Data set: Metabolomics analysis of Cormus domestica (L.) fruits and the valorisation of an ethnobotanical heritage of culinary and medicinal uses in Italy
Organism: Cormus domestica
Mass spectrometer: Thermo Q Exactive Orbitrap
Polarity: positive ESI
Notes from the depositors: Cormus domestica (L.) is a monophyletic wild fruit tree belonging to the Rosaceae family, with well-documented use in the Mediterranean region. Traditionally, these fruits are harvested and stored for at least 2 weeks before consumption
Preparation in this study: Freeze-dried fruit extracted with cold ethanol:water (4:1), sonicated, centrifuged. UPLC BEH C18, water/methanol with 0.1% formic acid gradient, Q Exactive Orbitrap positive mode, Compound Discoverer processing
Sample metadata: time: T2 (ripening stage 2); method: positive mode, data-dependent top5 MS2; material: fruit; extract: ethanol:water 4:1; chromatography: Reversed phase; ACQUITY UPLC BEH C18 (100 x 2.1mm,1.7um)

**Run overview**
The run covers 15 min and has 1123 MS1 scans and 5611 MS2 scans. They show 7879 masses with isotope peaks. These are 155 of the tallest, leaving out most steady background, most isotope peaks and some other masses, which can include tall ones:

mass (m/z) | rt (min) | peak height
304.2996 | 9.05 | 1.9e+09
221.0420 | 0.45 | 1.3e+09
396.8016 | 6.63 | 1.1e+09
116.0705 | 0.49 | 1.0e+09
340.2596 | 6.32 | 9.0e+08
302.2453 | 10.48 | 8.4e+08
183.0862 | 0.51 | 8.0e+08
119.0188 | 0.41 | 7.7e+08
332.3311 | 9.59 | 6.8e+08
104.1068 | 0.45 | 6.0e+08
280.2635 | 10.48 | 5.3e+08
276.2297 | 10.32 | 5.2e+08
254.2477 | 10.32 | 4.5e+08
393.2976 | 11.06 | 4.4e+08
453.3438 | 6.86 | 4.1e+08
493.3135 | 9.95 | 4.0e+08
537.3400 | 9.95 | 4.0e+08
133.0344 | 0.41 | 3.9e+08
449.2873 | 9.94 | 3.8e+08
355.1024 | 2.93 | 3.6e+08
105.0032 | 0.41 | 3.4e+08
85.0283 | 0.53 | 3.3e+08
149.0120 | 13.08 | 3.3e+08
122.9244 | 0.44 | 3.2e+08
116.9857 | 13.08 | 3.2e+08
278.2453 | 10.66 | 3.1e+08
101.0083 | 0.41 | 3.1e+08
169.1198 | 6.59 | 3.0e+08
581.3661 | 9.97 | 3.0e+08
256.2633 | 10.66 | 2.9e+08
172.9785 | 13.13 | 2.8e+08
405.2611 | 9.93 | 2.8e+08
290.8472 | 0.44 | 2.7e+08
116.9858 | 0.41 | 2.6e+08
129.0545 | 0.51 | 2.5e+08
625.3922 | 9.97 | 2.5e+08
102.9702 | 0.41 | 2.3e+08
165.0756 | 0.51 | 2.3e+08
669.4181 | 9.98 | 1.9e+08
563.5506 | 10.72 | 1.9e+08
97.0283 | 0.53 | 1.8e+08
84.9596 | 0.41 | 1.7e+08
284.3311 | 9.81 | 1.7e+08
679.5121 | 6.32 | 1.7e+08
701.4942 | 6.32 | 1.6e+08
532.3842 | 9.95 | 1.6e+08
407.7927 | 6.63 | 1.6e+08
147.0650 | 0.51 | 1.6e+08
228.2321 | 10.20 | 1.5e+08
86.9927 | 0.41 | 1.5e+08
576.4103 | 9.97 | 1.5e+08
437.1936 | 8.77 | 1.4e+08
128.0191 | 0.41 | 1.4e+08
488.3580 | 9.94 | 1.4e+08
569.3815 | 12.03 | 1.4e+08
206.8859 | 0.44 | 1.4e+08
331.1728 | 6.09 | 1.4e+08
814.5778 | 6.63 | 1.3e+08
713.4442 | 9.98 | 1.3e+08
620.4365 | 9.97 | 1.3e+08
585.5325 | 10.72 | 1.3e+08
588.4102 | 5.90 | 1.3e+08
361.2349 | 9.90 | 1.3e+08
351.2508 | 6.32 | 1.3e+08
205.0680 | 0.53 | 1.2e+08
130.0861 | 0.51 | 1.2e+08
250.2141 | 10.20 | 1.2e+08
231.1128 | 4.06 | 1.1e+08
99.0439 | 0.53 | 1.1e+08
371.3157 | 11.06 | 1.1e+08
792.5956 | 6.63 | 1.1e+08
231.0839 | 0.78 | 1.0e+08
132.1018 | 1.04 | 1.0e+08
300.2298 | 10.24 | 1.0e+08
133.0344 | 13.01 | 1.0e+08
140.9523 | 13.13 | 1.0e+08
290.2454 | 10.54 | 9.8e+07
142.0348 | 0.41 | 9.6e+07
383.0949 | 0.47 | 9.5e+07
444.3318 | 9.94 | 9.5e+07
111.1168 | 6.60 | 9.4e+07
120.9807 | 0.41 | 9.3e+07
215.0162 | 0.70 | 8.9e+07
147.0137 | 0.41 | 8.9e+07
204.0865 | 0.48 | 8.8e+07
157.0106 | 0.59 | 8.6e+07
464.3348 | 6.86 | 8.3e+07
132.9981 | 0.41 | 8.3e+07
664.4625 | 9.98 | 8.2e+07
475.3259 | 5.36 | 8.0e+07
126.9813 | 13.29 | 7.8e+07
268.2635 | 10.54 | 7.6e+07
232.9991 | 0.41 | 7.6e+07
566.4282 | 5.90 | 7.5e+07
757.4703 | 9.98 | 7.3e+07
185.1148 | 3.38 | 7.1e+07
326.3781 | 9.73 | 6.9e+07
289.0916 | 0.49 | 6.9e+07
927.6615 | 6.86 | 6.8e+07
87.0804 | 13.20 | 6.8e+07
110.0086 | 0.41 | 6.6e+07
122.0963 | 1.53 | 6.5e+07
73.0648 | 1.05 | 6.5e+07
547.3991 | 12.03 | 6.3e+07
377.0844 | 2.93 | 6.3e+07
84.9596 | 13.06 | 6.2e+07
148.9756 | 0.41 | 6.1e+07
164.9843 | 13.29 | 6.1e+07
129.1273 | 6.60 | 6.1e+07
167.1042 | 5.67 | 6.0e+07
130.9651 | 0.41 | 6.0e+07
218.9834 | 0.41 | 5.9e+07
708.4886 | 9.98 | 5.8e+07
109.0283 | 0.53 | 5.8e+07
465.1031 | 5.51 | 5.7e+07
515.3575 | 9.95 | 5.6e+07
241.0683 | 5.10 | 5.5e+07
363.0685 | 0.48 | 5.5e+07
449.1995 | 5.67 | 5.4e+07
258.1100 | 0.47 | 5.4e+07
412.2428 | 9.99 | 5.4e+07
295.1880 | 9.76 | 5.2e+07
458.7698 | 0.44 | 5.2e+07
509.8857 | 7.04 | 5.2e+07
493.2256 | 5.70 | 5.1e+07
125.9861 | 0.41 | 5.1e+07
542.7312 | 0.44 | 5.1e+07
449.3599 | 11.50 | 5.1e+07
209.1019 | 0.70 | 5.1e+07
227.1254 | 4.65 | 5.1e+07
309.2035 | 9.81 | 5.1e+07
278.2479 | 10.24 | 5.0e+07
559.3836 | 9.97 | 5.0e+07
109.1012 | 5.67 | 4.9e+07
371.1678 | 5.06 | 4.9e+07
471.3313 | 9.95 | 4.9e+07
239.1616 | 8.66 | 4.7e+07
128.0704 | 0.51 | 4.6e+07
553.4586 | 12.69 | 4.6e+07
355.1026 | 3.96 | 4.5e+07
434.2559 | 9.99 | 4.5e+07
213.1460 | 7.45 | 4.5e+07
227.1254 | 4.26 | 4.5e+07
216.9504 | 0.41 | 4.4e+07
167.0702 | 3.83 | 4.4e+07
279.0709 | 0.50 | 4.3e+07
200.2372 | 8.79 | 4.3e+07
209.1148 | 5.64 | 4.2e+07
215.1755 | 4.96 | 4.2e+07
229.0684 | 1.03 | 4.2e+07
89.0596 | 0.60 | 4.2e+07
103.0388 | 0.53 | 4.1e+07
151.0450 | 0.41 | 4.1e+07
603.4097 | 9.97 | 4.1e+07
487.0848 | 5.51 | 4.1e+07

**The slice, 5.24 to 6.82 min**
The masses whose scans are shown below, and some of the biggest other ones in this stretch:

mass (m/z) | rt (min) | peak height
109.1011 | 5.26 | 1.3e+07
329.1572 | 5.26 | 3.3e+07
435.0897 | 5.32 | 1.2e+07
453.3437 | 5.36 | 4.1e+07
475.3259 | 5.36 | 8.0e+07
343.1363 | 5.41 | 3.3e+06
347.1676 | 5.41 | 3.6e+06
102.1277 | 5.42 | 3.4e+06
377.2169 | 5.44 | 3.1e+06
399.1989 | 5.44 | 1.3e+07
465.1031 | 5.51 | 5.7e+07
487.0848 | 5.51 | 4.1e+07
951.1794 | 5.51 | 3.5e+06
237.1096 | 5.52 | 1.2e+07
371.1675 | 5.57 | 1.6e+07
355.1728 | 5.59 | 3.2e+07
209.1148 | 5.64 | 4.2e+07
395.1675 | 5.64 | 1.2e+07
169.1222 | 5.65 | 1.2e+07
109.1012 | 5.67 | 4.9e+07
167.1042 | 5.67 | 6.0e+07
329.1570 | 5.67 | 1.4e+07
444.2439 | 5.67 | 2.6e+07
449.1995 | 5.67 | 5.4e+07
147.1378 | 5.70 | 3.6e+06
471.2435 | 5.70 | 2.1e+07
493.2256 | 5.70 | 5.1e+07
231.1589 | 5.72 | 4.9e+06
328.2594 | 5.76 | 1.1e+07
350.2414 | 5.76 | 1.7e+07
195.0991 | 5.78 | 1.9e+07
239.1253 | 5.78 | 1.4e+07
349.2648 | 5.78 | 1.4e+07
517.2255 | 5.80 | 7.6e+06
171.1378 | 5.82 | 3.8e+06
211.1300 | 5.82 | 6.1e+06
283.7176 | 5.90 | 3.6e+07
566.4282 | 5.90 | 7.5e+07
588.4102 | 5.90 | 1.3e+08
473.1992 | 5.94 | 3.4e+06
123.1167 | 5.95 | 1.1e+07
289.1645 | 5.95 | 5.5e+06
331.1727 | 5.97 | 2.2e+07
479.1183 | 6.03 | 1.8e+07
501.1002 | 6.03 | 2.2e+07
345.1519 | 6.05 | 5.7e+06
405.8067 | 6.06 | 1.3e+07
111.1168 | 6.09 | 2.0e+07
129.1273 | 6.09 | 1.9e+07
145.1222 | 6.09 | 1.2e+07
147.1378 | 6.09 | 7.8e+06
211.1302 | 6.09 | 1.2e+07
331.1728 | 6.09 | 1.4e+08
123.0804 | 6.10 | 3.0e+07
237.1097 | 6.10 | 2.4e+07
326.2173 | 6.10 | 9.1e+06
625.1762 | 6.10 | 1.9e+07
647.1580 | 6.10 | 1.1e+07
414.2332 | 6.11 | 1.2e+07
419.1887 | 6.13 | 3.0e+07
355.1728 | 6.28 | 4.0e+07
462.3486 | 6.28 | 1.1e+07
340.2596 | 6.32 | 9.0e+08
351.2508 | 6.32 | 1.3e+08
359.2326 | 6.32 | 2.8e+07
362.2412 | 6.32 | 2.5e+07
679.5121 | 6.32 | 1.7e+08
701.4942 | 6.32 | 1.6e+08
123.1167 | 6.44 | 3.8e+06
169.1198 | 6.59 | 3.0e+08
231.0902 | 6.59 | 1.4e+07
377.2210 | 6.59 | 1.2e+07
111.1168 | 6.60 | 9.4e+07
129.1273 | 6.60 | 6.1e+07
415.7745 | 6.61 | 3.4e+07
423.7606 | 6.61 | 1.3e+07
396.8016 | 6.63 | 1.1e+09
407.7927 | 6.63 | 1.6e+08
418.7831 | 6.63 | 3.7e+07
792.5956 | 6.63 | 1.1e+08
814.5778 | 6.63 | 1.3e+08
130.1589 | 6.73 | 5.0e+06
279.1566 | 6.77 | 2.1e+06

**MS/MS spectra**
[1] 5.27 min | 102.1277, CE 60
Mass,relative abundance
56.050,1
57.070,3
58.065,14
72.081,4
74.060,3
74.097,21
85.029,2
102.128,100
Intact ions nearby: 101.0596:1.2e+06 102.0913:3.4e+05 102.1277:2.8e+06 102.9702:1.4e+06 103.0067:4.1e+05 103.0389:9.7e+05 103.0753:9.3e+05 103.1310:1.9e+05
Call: Composition C6H16N+; not identified further. Likely class: Organonitrogen compounds.
Annotated peaks:
  57.070 C4H9+ (loss of C2H7N)
  58.065 C3H8N+ (loss of C3H8)
  72.081 C4H10N+ (loss of C2H6)
  74.097 C4H12N+ (loss of C2H4)
  102.128 precursor

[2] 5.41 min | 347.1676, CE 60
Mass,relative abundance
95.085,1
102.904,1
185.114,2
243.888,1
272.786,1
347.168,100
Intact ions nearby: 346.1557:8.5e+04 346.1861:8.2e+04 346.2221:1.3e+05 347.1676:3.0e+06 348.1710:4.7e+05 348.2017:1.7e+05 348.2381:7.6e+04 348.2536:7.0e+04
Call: Composition C14H28NaO8+; not identified further.
Annotated peaks:
  95.085 C7H11+
  185.114 C8H18NaO3+
  347.168 precursor

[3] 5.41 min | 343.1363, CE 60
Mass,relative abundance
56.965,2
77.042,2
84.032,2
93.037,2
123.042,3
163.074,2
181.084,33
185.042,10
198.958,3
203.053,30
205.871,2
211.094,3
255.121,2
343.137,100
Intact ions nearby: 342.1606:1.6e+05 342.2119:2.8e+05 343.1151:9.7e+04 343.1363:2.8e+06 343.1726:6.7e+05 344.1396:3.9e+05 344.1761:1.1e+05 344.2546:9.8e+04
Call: Ion C14H24NaO8+, likely [M+Na]+ of C14H24O8; structure open.
Annotated peaks:
  123.042 C5H8NaO2+
  163.074 C8H12NaO2+
  181.084 C8H14NaO3+
  185.042 C6H10NaO5+
  203.053 C6H12NaO6+
  211.094 C9H16NaO4+
  255.121 C11H20NaO5+ (loss of C3H4O3)
  343.137 precursor

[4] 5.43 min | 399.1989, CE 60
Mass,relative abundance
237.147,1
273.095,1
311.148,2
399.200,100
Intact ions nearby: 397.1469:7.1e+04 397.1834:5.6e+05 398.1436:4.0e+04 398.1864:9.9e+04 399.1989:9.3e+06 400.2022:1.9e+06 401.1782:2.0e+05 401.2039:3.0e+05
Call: Ion C18H32NaO8+, likely [M+Na]+ of C18H32O8; structure open.
Annotated peaks:
  237.147 C12H22NaO3+
  273.095 C10H18NaO7+
  311.148 C14H24NaO6+ (loss of C4H8O2)
  399.200 precursor

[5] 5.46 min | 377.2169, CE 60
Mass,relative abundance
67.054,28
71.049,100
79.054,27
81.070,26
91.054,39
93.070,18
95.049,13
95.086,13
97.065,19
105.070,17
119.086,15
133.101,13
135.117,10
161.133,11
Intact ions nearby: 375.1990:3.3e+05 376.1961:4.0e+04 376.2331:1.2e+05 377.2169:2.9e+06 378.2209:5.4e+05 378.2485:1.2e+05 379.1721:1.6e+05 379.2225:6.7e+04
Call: Elutes with scan 4, and the two masses fit one molecule, C18H32O8, as [M+Na]+ there and [M+H]+ here. So this ion is probably C18H33O8+.
Annotated peaks:
  67.054 C5H7+
  71.049 C4H7O+
  79.054 C6H7+
  81.070 C6H9+
  91.054 C7H7+
  93.070 C7H9+
  95.049 C6H7O+
  95.086 C7H11+
  97.065 C6H9O+
  105.070 C8H9+
  119.086 C9H11+
  133.101 C10H13+
  135.117 C10H15+
  161.133 C12H17+

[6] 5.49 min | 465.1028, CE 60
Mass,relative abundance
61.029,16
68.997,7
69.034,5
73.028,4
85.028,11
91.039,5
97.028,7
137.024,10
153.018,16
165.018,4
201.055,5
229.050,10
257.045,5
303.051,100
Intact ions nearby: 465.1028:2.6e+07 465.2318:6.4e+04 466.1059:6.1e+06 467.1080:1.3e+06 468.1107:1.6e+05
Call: [M+H]+ of Hyperoside (C21H20O12); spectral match. O=c1c(OC2OC(CO)C(O)C(O)C2O)c(-c2ccc(O)c(O)c2)oc2cc(O)cc(O)c12 Stereochemistry is not determined.
Annotated peaks:
  61.029 C2H5O2+
  68.997 C3HO2+
  69.034 C4H5O+
  73.028 C3H5O2+
  85.028 C4H5O2+
  91.039 C3H7O3+
  97.028 C5H5O2+
  137.024 C7H5O3+
  153.018 C7H5O4+
  165.018 C8H5O4+
  201.055 C12H9O3+
  229.050 C13H9O4+
  257.045 C14H9O5+
  303.051 C15H11O7+

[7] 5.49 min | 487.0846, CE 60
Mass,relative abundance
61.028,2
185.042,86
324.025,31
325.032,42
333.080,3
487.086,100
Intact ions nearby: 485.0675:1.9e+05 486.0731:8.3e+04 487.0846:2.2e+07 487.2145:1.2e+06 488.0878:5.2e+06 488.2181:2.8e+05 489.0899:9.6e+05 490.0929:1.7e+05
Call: Elutes with scan 6, and the two masses fit one molecule, C21H20O12, as [M+H]+ there and [M+Na]+ here. The ion is then C21H20NaO12+.
Annotated peaks:
  185.042 C6H10NaO5+
  324.025 C15H9NaO7+•
  325.032 C15H10NaO7+
  487.086 precursor

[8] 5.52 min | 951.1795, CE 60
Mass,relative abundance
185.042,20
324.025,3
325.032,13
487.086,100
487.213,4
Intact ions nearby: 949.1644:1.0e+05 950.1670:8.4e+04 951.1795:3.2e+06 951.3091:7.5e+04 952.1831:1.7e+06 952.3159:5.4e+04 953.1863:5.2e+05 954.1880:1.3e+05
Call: Comes out with scan 6, and together they fit one molecule, C21H20O12, as [M+H]+ there and [2M+Na]+ here. That would make the ion C42H40NaO24+.
Annotated peaks:
  185.042 C6H10NaO5+
  325.032 C15H10NaO7+
  487.086 C21H20NaO12+

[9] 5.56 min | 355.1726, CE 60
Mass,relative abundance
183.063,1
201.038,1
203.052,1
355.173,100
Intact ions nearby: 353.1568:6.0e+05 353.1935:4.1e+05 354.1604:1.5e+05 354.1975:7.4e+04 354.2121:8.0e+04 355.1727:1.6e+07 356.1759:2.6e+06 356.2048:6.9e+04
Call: Composition C16H28NaO7+; not identified further.
Annotated peaks:
  183.063 C7H12NaO4+
  201.038 C6H10NaO6+
  203.052 C6H12NaO6+
  355.173 precursor

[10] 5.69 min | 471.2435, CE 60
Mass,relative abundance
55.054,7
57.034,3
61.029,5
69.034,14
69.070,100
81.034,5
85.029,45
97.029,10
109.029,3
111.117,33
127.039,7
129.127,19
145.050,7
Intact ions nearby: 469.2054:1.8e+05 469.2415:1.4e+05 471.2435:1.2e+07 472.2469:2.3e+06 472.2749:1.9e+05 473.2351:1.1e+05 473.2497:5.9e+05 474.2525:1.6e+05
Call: C20H38O12, [M+H]+, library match (level 2). SMILES CC(C)CCC(O)CCOC1OC(CO)C(O)C(O)C1OC1OC(CO)C(O)C(O)C1O No standard was run, so an isomer is possible.
Annotated peaks:
  55.054 C4H7+
  57.034 C3H5O+
  61.029 C2H5O2+
  69.034 C4H5O+
  69.070 C5H9+
  81.034 C5H5O+
  85.029 C4H5O2+
  97.029 C5H5O2+
  109.029 C6H5O2+
  111.117 C8H15+
  127.039 C6H7O3+
  129.127 C8H17O+

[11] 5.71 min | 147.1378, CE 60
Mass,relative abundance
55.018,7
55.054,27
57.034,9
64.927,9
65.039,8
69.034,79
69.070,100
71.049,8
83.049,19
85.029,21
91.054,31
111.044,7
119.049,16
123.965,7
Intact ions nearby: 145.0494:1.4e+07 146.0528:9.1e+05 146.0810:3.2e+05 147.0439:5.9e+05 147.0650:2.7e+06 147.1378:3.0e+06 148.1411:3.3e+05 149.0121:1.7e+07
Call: Ion C8H19O2+, likely [M+H]+ of C8H18O2; structure open. The spectrum may be mixed.

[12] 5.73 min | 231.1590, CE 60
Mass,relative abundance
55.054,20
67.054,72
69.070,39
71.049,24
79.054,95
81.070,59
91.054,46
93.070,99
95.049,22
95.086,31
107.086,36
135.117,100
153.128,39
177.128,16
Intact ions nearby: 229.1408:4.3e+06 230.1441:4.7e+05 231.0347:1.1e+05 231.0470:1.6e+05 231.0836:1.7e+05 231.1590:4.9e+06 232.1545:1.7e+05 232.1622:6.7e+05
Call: Ion C12H23O4+, likely [M+H]+ of C12H22O4; structure open.
Annotated peaks:
  55.054 C4H7+
  67.054 C5H7+
  69.070 C5H9+
  71.049 C4H7O+
  79.054 C6H7+
  81.070 C6H9+
  91.054 C7H7+
  93.070 C7H9+
  95.049 C6H7O+
  95.086 C7H11+
  107.086 C8H11+
  135.117 C10H15+
  153.128 C10H17O+ (loss of C2H6O3)
  177.128 C12H17O+ (loss of 3 H2O)

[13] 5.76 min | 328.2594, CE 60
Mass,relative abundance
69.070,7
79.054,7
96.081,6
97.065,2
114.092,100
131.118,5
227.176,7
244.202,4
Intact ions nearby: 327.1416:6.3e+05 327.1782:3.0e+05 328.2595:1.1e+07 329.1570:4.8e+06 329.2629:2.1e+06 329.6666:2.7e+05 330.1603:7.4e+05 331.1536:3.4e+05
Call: Ion C17H34N3O3+, likely [M+H]+ of C17H33N3O3; structure open.
Possible structures for C17H33N3O3 [M+H]+ (probability):
  15% CCCCC(=O)NCCCCCC(=O)NCCCCCC(N)=O (in silico)
  85% other
Annotated peaks:
  69.070 C5H9+
  79.054 C6H7+
  96.081 C6H10N+
  114.092 C6H12NO+
  131.118 C6H15N2O+
  227.176 C12H23N2O2+
  244.202 C12H26N3O2+ (loss of C5H8O)

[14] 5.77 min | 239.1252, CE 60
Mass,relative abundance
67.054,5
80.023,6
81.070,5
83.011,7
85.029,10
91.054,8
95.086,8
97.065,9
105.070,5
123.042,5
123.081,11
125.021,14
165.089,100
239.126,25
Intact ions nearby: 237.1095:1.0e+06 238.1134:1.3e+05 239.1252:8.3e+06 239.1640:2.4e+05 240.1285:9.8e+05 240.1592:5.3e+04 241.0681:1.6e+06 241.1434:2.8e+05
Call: Composition C11H20NaO4+; not identified further. This ion alone may not settle the call.
Annotated peaks:
  67.054 C5H7+
  81.070 C6H9+
  83.011 C2H4NaO2+
  85.029 C4H5O2+
  91.054 C7H7+
  95.086 C7H11+
  97.065 C6H9O+
  105.070 C8H9+
  123.042 C5H8NaO2+
  123.081 C8H11O+
  125.021 C4H6NaO3+
  165.089 C8H14NaO2+ (loss of C3H6O2)
  239.126 precursor

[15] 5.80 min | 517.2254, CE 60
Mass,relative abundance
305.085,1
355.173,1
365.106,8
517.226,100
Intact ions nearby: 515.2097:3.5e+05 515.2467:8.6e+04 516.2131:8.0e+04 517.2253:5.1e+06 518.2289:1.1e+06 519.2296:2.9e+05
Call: Ion C22H38NaO12+, likely [M+Na]+ of C22H38O12; structure open.
Annotated peaks:
  305.085 C10H18NaO9+
  355.173 C16H28NaO7+
  365.106 C12H22NaO11+
  517.226 precursor

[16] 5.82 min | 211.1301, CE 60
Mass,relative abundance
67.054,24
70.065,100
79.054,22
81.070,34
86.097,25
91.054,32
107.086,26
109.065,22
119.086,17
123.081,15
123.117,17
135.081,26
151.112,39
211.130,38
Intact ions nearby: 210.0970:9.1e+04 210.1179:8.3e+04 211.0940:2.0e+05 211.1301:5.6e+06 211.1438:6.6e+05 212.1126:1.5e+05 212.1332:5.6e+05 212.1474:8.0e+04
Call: Fragments with one fitting formula: 135.081 C9H11O+, 86.097 C5H12N+. Possible markers: 86.097 (leucine or isoleucine immonium). No formula scored well. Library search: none.

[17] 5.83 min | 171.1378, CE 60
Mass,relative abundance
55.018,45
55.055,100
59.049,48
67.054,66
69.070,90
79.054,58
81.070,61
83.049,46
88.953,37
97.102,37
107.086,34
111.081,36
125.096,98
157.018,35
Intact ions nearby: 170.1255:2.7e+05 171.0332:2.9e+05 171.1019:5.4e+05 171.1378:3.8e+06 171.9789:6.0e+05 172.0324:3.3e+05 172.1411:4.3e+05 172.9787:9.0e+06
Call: Ion C10H19O2+, likely [M+H]+ of C10H18O2; structure open.
Annotated peaks:
  55.018 C3H3O+
  55.055 C4H7+
  59.049 C3H7O+
  67.054 C5H7+
  69.070 C5H9+
  79.054 C6H7+
  81.070 C6H9+ (loss of C4H10O2)
  83.049 C5H7O+ (loss of C5H12O)
  97.102 C7H13+ (loss of C3H6O2)
  107.086 C8H11+
  111.081 C7H11O+ (loss of C3H8O)
  125.096 C8H13O+ (loss of C2H6O)

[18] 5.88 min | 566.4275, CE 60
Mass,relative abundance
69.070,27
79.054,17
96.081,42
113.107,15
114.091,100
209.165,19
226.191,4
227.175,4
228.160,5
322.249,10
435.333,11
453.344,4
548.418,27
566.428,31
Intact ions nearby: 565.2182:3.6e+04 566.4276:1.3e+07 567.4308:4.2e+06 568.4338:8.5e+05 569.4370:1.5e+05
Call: Best ion formula, uncertain: C30H56N5O5+. Likely class: Lactams.
Annotated peaks:
  69.070 C5H9+
  79.054 C6H7+
  96.081 C6H10N+
  113.107 C6H13N2+
  114.091 C6H12NO+
  209.165 C12H21N2O+
  228.160 C12H22NO3+
  322.249 C18H32N3O2+
  435.333 C24H43N4O3+
  548.418 C30H54N5O4+ (loss of H2O)
  566.428 precursor

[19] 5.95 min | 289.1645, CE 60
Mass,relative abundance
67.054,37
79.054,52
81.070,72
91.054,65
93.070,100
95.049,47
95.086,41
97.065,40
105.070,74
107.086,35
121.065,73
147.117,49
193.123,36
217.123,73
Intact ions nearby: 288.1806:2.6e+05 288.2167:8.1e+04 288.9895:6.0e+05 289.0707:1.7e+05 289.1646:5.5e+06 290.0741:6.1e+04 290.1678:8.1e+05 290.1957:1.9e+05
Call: Ion C14H25O6+, likely [M+H]+ of C14H24O6; structure open.
Possible structures for C14H24O6 [M+H]+ (probability):
  30% 3,10-dihydroxy-4,9-dimethyldodec-6-enedioic acid, CC(CC=CCC(C)C(O)CC(=O)O)C(O)CC(=O)O
  70% other
Annotated peaks:
  67.054 C5H7+
  79.054 C6H7+
  81.070 C6H9+
  91.054 C7H7+
  93.070 C7H9+
  95.049 C6H7O+
  95.086 C7H11+
  97.065 C6H9O+
  105.070 C8H9+
  107.086 C8H11+
  121.065 C8H9O+
  147.117 C11H15+
  193.123 C12H17O2+
  217.123 C14H17O2+

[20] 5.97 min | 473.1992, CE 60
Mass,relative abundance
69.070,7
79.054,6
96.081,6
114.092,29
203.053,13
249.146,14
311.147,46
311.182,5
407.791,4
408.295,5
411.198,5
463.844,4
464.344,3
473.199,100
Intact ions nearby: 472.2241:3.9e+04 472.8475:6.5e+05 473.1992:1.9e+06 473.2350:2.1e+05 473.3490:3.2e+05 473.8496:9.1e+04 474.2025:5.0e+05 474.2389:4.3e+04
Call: Ion C20H34NaO11+, likely [M+Na]+ of C20H34O11; structure open.
Possible structures for C20H34O11 [M+Na]+ (probability):
  11% CC(CC=CCC(C)C(CC(=O)O)OC1OC(CO)C(O)C(O)C1O)C(O)CC(=O)O
  89% other
Annotated peaks:
  69.070 C5H9+
  79.054 C6H7+
  203.053 C6H12NaO6+
  249.146 C13H22NaO3+
  311.147 C14H24NaO6+
  311.182 C15H28NaO5+
  473.199 precursor

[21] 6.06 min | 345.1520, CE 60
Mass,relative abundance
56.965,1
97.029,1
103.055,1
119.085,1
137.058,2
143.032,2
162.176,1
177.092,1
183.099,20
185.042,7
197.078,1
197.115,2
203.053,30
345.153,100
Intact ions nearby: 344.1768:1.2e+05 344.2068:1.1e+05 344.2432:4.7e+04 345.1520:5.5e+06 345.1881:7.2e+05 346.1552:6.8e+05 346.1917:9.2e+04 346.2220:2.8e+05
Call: Ion C14H26NaO8+, likely [M+Na]+ of C14H26O8; structure open.
Possible structures for C14H26O8 [M+Na]+ (probability):
  14% CCCCCC(CC(=O)O)OC1OC(CO)C(O)C(O)C1O
  86% other
Annotated peaks:
  103.055 C8H7+
  137.058 C6H10NaO2+
  143.032 C4H8NaO4+
  183.099 C8H16NaO3+
  185.042 C6H10NaO5+
  197.078 C8H14NaO4+
  197.115 C9H18NaO3+
  203.053 C6H12NaO6+
  345.153 precursor

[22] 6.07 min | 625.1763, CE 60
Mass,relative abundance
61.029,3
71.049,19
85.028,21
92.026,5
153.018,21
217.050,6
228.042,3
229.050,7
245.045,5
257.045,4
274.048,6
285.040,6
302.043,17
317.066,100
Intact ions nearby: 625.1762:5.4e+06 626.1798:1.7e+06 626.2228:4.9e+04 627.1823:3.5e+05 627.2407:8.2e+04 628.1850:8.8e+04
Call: Composition C28H33O16+; not identified further.
Annotated peaks:
  71.049 C4H7O+
  85.028 C4H5O2+
  153.018 C7H5O4+
  217.050 C12H9O4+
  229.050 C13H9O4+
  245.045 C13H9O5+
  285.040 C15H9O6+
  302.043 C15H10O7+•
  317.066 C16H13O7+

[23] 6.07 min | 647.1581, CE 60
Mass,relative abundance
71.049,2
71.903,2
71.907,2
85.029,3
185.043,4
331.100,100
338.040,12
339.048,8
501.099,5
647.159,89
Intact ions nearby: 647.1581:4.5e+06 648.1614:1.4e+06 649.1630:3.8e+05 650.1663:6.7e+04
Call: Likely isorhamnetin-3-O-rutinoside, COc1cc(-c2oc3cc(O)cc(O)c3c(=O)c2OC2OC(COC3OC(C)C(O)C(O)C3O)C(O)C(O)C2O)ccc1O or a close isomer (C28H32O16, [M+Na]+).
Annotated peaks:
  185.043 C6H10NaO5+
  331.100 C12H20NaO9+
  338.040 C16H11NaO7+•
  339.048 C16H12NaO7+
  647.159 precursor

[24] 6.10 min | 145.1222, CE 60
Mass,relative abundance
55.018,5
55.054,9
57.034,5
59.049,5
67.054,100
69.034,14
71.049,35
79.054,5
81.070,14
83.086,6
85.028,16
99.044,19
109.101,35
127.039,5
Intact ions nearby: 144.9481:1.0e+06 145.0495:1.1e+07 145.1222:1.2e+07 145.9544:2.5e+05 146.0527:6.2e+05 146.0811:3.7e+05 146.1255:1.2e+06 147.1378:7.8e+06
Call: Ion C8H17O2+, likely [M+H]+ of C8H16O2; structure open.
Annotated peaks:
  55.018 C3H3O+
  55.054 C4H7+ (loss of C4H10O2)
  57.034 C3H5O+ (loss of C5H12O)
  59.049 C3H7O+ (loss of C5H10O)
  67.054 C5H7+
  69.034 C4H5O+
  71.049 C4H7O+ (loss of C4H10O)
  79.054 C6H7+
  81.070 C6H9+
  83.086 C6H11+ (loss of C2H6O2)
  109.101 C8H13+ (loss of 2 H2O)

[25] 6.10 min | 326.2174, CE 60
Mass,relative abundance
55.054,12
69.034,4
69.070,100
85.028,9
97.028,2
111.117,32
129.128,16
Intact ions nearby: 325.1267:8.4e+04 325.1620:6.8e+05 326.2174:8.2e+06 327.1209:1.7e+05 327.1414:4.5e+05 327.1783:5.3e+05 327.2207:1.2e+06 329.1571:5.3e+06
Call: Composition C14H32NO7+; not identified further.
Annotated peaks:
  55.054 C4H7+
  69.070 C5H9+
  85.028 C4H5O2+
  111.117 C8H15+
  129.128 C8H17O+

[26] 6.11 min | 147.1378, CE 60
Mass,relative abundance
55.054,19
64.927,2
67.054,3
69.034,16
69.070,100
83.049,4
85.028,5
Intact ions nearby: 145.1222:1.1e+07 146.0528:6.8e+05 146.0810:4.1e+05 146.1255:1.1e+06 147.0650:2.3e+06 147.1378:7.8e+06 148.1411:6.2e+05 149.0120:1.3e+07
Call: Ion C8H19O2+, likely [M+H]+ of C8H18O2; structure open.
Possible structures for C8H18O2 [M+H]+ (probability):
  14% 1,8-Octanediol, OCCCCCCCCO
  5% Etohexadiol, CCCC(O)C(CC)CO
  4% octane-1,7-diol, CC(O)CCCCCCO
  77% other
Annotated peaks:
  55.054 C4H7+
  69.070 C5H9+

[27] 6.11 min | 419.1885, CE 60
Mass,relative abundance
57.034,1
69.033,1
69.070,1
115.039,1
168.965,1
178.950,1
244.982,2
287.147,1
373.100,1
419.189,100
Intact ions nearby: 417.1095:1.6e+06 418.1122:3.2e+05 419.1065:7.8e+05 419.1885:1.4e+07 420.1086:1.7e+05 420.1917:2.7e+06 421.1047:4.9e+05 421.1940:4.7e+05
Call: Composition C17H32NaO10+; not identified further. This ion alone may not settle the call.

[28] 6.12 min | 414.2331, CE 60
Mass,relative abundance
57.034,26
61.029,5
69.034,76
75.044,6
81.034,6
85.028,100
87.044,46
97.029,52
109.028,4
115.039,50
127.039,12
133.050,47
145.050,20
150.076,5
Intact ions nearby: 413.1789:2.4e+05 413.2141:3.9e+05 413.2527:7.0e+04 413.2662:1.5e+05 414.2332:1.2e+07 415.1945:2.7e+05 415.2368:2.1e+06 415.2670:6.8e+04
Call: [M+NH4]+ of C17H32O10; a weak lead is hexyl 6-O-pentopyranosylhexopyranoside, CCCCCCOC1OC(COC2OCC(O)C(O)C2O)C(O)C(O)C1O or something close to it.
Annotated peaks:
  57.034 C3H5O+
  61.029 C2H5O2+
  69.034 C4H5O+
  75.044 C3H7O2+
  81.034 C5H5O+
  85.028 C4H5O2+
  87.044 C4H7O2+
  97.029 C5H5O2+
  115.039 C5H7O3+
  127.039 C6H7O3+
  133.050 C5H9O4+
  145.050 C6H9O4+
  150.076 C5H12NO4+

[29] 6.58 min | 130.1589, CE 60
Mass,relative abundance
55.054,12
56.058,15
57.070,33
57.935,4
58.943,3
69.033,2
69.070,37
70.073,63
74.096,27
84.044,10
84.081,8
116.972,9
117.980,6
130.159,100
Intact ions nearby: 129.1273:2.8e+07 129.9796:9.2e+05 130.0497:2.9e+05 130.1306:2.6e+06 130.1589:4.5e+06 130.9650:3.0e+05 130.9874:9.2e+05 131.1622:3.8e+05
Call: Best ion formula, uncertain: C8H20N+. The spectrum may be mixed.
Annotated peaks:
  55.054 C4H7+
  57.070 C4H9+ (loss of C4H11N)
  69.070 C5H9+
  74.096 C4H12N+ (loss of C4H8)
  130.159 precursor

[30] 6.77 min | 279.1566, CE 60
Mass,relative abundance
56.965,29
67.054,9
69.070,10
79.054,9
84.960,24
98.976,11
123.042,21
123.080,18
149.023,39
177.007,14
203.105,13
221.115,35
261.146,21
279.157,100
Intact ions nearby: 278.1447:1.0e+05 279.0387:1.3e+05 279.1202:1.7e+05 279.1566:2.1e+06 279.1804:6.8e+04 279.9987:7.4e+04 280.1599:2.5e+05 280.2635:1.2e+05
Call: Ion C14H24NaO4+, likely [M+Na]+ of C14H24O4; structure open.
Annotated peaks:
  67.054 C5H7+
  69.070 C5H9+
  79.054 C6H7+
  123.042 C5H8NaO2+
  123.080 C8H11O+
  203.105 C11H16NaO2+ (loss of C3H8O2)
  221.115 C11H18NaO3+ (loss of C3H6O)
  261.146 C14H22NaO3+ (loss of H2O)
  279.157 precursor

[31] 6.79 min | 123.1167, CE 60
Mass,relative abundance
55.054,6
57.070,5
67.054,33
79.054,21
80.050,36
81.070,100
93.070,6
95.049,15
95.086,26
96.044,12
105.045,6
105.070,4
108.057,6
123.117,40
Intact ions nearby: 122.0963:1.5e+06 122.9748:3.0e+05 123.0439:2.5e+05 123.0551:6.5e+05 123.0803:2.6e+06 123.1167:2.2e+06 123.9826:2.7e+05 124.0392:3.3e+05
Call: Composition C9H15+; not identified further.
Annotated peaks:
  55.054 C4H7+ (loss of C5H8)
  57.070 C4H9+ (loss of C5H6)
  67.054 C5H7+ (loss of C4H8)
  79.054 C6H7+ (loss of C3H8)
  81.070 C6H9+ (loss of C3H6)
  93.070 C7H9+ (loss of C2H6)
  95.086 C7H11+ (loss of C2H4)
  123.117 precursor

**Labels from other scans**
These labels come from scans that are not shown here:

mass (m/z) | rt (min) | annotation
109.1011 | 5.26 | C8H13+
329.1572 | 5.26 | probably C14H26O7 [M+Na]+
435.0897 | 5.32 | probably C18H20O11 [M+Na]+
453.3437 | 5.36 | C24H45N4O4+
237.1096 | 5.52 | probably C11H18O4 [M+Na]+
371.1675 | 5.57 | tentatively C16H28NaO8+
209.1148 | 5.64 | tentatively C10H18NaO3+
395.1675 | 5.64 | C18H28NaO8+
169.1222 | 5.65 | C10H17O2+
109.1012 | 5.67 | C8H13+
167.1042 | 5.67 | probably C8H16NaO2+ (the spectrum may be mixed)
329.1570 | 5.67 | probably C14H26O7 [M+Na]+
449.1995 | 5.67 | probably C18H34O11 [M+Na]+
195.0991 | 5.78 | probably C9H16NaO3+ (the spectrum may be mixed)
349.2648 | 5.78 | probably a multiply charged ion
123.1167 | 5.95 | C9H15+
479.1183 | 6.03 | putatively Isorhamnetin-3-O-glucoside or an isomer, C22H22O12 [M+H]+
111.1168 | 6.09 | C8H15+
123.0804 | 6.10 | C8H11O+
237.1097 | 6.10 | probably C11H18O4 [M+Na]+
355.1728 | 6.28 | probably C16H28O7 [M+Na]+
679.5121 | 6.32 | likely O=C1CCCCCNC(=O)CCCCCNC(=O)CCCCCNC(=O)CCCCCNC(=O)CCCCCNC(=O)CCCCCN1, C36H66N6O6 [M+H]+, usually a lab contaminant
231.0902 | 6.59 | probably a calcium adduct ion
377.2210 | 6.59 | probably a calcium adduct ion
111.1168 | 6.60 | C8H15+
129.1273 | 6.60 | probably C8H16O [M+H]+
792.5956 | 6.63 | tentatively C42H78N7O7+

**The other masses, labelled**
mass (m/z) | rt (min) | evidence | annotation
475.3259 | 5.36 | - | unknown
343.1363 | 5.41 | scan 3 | probably C14H24O8 [M+Na]+
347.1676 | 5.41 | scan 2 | C14H28NaO8+
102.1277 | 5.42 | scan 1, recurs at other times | C6H16N+ (perhaps background, or a peak's tail)
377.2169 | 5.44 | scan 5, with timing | probably [M+H]+ of the molecule that gives 399.1989 (C18H32O8)
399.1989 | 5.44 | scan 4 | probably C18H32O8 [M+Na]+
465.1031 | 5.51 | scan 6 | putatively Hyperoside or an isomer, C21H20O12 [M+H]+
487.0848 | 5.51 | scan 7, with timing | probably [M+Na]+ of the molecule that gives 465.1031 (putatively Hyperoside or an isomer)
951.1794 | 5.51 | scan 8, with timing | probably [2M+Na]+ of the molecule that gives 465.1031 (putatively Hyperoside or an isomer)
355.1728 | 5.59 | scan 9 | C16H28NaO7+
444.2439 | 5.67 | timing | probably [M+NH4]+ of the molecule that gives 449.1995 (C18H34O11)
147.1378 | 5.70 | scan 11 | probably C8H18O2 [M+H]+ (the spectrum may be mixed)
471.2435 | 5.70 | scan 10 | putatively CC(C)CCC(O)CCOC1OC(CO)C(O)C(O)C1OC1OC(CO)C(O)C(O)C1O or an isomer, C20H38O12 [M+H]+
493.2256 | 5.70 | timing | probably [M+Na]+ of the molecule that gives 471.2435 (C20H38O12)
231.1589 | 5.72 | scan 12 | probably C12H22O4 [M+H]+
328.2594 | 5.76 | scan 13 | probably C17H33N3O3 [M+H]+
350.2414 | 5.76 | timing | probably [M+Na]+ of the molecule that gives 328.2594 (C17H33N3O3)
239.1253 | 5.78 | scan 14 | probably C11H20NaO4+
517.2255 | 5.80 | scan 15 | probably C22H38O12 [M+Na]+
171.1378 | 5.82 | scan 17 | probably C10H18O2 [M+H]+
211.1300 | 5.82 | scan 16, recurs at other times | unknown (perhaps background, or a peak's tail)
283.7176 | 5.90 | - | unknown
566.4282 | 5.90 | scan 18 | tentatively C30H56N5O5+
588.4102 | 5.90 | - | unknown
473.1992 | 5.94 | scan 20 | probably C20H34O11 [M+Na]+
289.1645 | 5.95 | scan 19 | probably C14H24O6 [M+H]+
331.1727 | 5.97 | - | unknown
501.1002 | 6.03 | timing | probably [M+Na]+ of the molecule that gives 479.1183 (putatively Isorhamnetin-3-O-glucoside or an isomer)
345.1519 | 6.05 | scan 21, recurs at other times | probably C14H26O8 [M+Na]+ (perhaps background, or a peak's tail)
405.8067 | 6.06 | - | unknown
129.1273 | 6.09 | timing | probably [M+H-H2O]+ of the molecule that gives 147.1378 (C8H18O2)
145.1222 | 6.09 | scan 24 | probably C8H16O2 [M+H]+
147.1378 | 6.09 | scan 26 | probably C8H18O2 [M+H]+
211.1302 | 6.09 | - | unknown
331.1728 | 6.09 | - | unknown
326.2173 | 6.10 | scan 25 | C14H32NO7+
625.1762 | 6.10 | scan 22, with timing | probably [M+H]+ of the molecule that gives 647.1580 (likely isorhamnetin-3-O-rutinoside or an isomer)
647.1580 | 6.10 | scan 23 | likely isorhamnetin-3-O-rutinoside or an isomer, C28H32O16 [M+Na]+
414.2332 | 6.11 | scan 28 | tentatively hexyl 6-O-pentopyranosylhexopyranoside or an isomer, C17H32O10 [M+NH4]+
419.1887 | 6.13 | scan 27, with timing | probably [M+Na]+ of the molecule that gives 414.2332 (tentatively hexyl 6-O-pentopyranosylhexopyranoside or an isomer)
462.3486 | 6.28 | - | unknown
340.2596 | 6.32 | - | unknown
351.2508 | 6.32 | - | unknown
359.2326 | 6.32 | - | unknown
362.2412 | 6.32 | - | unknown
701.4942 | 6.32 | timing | probably [M+Na]+ of the molecule that gives 679.5121 (C36H66N6O6), usually a lab contaminant
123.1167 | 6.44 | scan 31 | C9H15+
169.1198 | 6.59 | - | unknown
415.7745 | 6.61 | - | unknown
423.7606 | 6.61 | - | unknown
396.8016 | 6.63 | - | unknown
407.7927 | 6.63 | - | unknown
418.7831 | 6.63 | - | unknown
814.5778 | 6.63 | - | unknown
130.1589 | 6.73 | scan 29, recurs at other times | tentatively C8H20N+ (the spectrum may be mixed) (perhaps background, or a peak's tail)
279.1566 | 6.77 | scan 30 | probably C14H24O4 [M+Na]+

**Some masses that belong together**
- At 5.44 min, 2 masses probably come from one molecule, C18H32O8: 399.1989 [M+Na]+ and 377.2169 [M+H]+.
- At 5.51 min, 3 masses probably come from one molecule, putatively Hyperoside or an isomer (C21H20O12): 465.1031 [M+H]+, 487.0848 [M+Na]+ and 951.1794 [2M+Na]+.
- At 5.67 min, 2 masses probably come from one molecule, C18H34O11: 449.1995 [M+Na]+ and 444.2439 [M+NH4]+.
- At 5.70 min, 2 masses probably come from one molecule, putatively CC(C)CCC(O)CCOC1OC(CO)C(O)C(O)C1OC1OC(CO)C(O)C(O)C1O or an isomer (C20H38O12): 471.2435 [M+H]+ and 493.2256 [M+Na]+.
- At 5.76 min, 2 masses probably come from one molecule, C17H33N3O3: 328.2594 [M+H]+ and 350.2414 [M+Na]+.
- At 6.03 min, 2 masses probably come from one molecule, putatively Isorhamnetin-3-O-glucoside or an isomer (C22H22O12): 479.1183 [M+H]+ and 501.1002 [M+Na]+.
- At 6.09 min, 2 masses probably come from one molecule, C8H18O2: 147.1378 [M+H]+ and 129.1273 [M+H-H2O]+.
- At 6.10 min, 2 masses probably come from one molecule, likely isorhamnetin-3-O-rutinoside or an isomer (C28H32O16): 647.1580 [M+Na]+ and 625.1762 [M+H]+.
- At 6.11 min, 2 masses probably come from one molecule, tentatively hexyl 6-O-pentopyranosylhexopyranoside or an isomer (C17H32O10): 414.2332 [M+NH4]+ and 419.1887 [M+Na]+.
- At 6.32 min, 2 masses probably come from one molecule, likely O=C1CCCCCNC(=O)CCCCCNC(=O)CCCCCNC(=O)CCCCCNC(=O)CCCCCNC(=O)CCCCCN1 (C36H66N6O6), usually a lab contaminant: 679.5121 [M+H]+ and 701.4942 [M+Na]+.